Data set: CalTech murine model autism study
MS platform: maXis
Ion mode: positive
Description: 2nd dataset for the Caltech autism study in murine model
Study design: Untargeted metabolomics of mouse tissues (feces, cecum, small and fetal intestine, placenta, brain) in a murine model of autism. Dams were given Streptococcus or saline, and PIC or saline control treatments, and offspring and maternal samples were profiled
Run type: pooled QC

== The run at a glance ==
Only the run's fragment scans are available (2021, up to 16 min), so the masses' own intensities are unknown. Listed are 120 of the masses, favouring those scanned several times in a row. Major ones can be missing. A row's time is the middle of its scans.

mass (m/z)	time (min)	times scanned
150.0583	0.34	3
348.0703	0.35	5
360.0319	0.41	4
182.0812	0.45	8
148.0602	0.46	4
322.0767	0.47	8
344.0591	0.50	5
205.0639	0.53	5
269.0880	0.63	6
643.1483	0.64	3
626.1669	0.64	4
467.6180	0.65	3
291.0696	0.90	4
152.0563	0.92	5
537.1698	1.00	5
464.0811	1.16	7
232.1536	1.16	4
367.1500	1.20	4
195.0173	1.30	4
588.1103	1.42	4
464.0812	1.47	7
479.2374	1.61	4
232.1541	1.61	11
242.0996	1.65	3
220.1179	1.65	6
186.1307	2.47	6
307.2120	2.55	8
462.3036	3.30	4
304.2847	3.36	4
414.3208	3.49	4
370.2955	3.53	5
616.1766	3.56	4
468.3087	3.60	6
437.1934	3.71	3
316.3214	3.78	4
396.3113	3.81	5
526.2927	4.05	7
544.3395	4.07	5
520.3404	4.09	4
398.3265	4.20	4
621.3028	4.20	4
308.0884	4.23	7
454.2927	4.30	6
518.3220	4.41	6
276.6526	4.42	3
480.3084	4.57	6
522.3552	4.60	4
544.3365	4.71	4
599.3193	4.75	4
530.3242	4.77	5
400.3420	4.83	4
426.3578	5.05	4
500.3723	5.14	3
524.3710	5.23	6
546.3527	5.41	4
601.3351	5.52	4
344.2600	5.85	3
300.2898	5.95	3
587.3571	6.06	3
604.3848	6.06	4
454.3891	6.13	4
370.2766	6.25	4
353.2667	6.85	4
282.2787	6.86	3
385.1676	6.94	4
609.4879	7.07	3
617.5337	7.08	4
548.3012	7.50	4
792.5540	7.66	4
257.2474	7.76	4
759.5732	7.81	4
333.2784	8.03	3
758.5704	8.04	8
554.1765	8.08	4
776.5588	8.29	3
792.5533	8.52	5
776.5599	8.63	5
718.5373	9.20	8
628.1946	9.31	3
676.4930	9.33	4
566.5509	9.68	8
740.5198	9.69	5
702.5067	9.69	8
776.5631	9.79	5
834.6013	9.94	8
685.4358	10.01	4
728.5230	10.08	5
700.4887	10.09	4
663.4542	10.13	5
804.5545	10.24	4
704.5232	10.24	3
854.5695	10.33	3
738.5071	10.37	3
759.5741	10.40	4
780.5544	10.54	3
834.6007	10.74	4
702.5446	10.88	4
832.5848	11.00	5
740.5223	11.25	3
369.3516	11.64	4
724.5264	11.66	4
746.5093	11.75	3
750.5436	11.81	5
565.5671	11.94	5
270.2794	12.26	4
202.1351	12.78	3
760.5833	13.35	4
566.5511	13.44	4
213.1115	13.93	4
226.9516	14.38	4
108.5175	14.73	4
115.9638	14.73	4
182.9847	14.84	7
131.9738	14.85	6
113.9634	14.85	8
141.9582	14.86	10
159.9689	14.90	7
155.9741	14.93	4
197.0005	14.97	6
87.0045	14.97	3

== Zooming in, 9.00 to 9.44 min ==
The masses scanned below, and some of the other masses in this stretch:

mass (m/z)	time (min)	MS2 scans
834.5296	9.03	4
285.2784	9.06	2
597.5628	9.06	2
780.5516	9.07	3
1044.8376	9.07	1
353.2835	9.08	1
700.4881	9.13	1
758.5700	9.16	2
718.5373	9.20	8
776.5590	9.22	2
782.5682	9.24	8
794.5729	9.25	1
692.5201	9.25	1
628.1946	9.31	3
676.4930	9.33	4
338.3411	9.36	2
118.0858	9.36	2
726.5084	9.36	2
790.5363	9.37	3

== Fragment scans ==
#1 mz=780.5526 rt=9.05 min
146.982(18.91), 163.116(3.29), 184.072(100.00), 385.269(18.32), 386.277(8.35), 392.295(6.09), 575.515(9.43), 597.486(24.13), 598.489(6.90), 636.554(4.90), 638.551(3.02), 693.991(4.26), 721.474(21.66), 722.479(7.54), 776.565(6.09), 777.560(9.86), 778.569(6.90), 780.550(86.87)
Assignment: A weak lead: PC 36:5, C44H78NO8P, [M+H]+.

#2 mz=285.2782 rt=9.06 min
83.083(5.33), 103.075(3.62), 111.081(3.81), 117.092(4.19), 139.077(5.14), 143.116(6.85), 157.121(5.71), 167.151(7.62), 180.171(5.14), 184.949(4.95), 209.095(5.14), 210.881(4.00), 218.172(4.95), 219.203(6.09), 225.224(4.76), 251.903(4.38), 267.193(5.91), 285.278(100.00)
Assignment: The ion is C18H37O2+. A better scan would help confirm this.

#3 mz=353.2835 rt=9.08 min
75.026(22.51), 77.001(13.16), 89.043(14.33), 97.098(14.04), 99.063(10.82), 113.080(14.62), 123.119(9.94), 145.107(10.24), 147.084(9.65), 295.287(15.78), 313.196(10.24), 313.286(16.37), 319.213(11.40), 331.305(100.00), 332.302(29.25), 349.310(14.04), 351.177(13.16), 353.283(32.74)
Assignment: No formula scored well. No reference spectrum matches.

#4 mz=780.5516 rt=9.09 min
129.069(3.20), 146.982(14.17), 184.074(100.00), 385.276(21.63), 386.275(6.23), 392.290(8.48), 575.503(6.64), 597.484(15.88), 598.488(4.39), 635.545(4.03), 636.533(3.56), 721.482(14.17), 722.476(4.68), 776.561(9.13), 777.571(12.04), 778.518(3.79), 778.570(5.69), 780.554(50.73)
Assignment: The ion is C42H80NNaO8P+. Likely class: Glycerophospholipids. This ion alone may not settle the call.

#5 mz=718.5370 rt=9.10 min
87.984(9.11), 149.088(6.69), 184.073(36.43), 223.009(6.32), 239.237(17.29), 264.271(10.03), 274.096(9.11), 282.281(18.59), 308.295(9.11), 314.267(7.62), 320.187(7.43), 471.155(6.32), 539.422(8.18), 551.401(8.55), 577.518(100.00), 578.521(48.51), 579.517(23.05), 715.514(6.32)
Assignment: The ion is C39H77NO8P+. Likely class: Glycerophospholipids.

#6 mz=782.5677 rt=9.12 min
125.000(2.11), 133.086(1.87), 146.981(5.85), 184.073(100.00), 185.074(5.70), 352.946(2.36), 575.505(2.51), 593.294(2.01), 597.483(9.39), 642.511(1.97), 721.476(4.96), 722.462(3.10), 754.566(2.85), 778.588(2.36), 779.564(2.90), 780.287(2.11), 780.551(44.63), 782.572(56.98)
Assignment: Best ion formula, uncertain: C44H81NO8P+. Likely class: Glycerophospholipids.

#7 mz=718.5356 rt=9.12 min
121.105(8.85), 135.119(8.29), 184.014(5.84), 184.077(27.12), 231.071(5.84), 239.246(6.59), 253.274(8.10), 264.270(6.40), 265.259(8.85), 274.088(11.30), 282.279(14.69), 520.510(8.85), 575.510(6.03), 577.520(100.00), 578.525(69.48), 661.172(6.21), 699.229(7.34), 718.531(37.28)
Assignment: The ion is C39H77NO8P+. Likely class: Glycerophospholipids.

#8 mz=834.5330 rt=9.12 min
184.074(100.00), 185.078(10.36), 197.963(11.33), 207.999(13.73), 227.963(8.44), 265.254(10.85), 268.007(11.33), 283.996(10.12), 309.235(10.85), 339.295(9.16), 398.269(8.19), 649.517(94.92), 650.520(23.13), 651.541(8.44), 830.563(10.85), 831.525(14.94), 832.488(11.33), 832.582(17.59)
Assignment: No formula scored well. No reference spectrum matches.

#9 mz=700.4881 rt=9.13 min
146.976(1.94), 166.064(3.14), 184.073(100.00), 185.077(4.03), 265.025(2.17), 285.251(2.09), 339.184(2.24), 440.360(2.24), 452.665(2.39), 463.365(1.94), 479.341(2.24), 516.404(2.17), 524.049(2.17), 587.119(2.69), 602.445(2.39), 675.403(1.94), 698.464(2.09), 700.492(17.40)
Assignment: PC 30:3, C38H70NO8P, [M+H]+; phosphatidylcholine by its class-specific fragments. Sum composition; the individual chains are not resolved.

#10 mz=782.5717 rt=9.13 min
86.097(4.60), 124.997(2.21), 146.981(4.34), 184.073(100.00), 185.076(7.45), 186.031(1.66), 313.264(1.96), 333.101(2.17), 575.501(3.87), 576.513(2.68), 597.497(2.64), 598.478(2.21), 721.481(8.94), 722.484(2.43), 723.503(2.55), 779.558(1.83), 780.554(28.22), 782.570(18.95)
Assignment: Best ion formula, uncertain: C44H81NO8P+. Likely class: Glycerophospholipids.

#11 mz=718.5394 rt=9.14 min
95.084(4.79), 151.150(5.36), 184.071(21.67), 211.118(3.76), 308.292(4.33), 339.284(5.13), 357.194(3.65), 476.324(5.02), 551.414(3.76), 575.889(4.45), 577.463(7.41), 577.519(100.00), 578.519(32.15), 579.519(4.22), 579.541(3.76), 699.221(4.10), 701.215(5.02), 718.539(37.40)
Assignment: The ion is C39H77NO8P+. Likely class: Glycerophospholipids.

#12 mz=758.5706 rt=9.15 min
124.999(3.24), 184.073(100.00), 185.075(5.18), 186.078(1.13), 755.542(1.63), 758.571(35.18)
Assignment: Level 3: PC 34:2 | C42H80NO8P | [M+H]+. Only the total of carbons and double bonds is known.

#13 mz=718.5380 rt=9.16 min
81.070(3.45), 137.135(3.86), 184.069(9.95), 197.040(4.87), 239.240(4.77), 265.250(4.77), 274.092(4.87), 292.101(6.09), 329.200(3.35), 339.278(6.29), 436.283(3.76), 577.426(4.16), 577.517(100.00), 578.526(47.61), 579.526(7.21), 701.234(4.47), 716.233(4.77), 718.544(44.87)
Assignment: The ion is C39H77NO8P+. Likely class: Glycerophospholipids.

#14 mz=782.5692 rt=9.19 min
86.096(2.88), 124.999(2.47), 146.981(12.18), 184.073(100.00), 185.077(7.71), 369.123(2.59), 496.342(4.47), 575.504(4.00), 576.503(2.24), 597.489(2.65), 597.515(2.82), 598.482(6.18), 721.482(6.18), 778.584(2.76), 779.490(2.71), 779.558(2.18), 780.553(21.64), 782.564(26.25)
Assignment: Best ion formula, uncertain: C44H81NO8P+. Likely class: Glycerophospholipids.

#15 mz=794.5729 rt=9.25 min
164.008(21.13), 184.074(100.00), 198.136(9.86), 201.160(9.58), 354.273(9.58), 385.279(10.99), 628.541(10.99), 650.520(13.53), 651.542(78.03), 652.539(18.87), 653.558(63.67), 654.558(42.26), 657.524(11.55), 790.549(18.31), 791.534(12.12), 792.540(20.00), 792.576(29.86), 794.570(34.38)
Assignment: Level 4: C45H81NO8P+.

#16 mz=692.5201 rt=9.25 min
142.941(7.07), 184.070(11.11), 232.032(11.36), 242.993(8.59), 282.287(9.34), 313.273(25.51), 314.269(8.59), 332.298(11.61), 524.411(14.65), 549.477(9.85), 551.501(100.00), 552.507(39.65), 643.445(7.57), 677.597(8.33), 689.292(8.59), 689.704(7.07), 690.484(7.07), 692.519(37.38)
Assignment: The ion is C37H75NO8P+. Likely class: Glycerophospholipids.

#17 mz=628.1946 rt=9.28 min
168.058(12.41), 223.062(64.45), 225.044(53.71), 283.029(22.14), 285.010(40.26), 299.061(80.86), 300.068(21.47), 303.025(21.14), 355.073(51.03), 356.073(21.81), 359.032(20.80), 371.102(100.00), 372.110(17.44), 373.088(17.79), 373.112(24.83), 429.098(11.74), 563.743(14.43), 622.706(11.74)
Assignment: Reads as siloxane background ion. A better scan would help confirm this.

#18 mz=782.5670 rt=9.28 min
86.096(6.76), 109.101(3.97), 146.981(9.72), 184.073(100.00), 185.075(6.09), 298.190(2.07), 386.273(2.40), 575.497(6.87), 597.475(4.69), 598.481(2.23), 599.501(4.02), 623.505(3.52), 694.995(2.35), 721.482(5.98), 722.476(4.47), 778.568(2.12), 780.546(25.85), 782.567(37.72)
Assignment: Best ion formula, uncertain: C44H81NO8P+. Likely class: Glycerophospholipids.

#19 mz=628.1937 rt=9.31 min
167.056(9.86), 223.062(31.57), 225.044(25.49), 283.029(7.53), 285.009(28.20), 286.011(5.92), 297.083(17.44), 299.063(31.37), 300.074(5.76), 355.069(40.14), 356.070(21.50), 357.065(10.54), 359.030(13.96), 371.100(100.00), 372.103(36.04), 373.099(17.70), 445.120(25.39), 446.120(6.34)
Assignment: Reads as siloxane background ion.

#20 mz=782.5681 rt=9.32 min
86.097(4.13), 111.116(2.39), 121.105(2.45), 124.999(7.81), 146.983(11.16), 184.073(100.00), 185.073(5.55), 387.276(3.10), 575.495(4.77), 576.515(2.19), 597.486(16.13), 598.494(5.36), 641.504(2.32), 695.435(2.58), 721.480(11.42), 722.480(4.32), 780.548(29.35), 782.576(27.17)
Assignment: Best ion formula, uncertain: C44H81NO8P+. Likely class: Glycerophospholipids.

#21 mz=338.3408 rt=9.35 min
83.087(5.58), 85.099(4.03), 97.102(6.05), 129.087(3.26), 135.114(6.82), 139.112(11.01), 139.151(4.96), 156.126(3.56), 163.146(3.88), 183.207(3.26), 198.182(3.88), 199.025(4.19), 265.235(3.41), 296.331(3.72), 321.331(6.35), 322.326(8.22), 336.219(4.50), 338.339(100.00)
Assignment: Losses from the precursor: C2H2O to 296.331. The ion is C22H44NO+. A better scan would help confirm this.

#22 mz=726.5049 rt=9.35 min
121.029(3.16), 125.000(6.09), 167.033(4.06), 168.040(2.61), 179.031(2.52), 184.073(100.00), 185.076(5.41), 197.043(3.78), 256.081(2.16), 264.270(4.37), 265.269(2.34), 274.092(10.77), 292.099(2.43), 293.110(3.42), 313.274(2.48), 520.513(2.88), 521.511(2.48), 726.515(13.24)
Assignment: Lipid: PC 32:4 (C40H72NO8P, [M+H]+).

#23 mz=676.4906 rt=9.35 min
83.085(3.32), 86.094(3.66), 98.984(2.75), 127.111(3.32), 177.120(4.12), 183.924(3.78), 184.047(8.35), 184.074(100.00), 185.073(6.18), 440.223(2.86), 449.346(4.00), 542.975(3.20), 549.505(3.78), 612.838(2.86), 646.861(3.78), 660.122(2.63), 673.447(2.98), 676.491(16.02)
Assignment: [M+H]+ of PC 28:1, C36H70NO8P (rule-based lipid annotation).

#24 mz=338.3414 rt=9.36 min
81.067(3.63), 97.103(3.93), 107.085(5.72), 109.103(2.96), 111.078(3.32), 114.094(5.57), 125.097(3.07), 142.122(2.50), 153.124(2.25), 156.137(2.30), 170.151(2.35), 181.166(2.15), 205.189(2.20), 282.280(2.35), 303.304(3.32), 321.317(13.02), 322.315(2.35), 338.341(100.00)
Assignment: Losses from the precursor: H2O + NH3 to 303.304. The ion is C22H44NO+.

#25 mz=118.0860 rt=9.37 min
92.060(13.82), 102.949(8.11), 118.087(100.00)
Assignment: The ion is C5H12NO2+. A better scan would help confirm this.

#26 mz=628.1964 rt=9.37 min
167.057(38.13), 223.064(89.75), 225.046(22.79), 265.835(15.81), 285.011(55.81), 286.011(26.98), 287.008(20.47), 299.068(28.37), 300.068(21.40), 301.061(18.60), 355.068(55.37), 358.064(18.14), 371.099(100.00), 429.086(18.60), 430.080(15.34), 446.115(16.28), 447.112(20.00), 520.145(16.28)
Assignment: Reads as siloxane background ion. A better scan would help confirm this.

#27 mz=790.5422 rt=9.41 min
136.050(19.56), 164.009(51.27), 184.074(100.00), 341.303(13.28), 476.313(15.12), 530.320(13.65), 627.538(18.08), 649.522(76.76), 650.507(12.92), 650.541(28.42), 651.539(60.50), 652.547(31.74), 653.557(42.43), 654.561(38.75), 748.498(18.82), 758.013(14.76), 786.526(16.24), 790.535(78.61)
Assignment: Losses from the precursor: C2H8NO4P to 649.522. No formula scored well. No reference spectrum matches.

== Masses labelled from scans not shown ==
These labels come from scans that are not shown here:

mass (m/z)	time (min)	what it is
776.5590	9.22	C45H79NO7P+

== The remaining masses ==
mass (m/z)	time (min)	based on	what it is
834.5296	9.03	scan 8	unknown
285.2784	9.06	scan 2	probably C18H37O2+
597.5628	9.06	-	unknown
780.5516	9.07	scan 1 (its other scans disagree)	tentatively PC 36:5, C44H78NO8P [M+H]+
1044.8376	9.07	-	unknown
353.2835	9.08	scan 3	unknown
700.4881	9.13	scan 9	PC 30:3, C38H70NO8P [M+H]+
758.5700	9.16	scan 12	PC 34:2, C42H80NO8P [M+H]+
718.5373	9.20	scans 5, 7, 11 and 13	C39H77NO8P+
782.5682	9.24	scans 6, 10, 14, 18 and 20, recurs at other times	tentatively C44H81NO8P+ (perhaps background, or a peak's tail)
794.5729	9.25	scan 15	C45H81NO8P+
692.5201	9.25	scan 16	C37H75NO8P+
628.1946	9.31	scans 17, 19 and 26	probably a siloxane background ion
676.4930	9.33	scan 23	PC 28:1, C36H70NO8P [M+H]+
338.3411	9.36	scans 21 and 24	probably C22H44NO+
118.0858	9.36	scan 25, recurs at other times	probably C5H12NO2+ (perhaps background, or a peak's tail)
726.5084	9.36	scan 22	PC 32:4, C40H72NO8P [M+H]+
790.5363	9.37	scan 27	unknown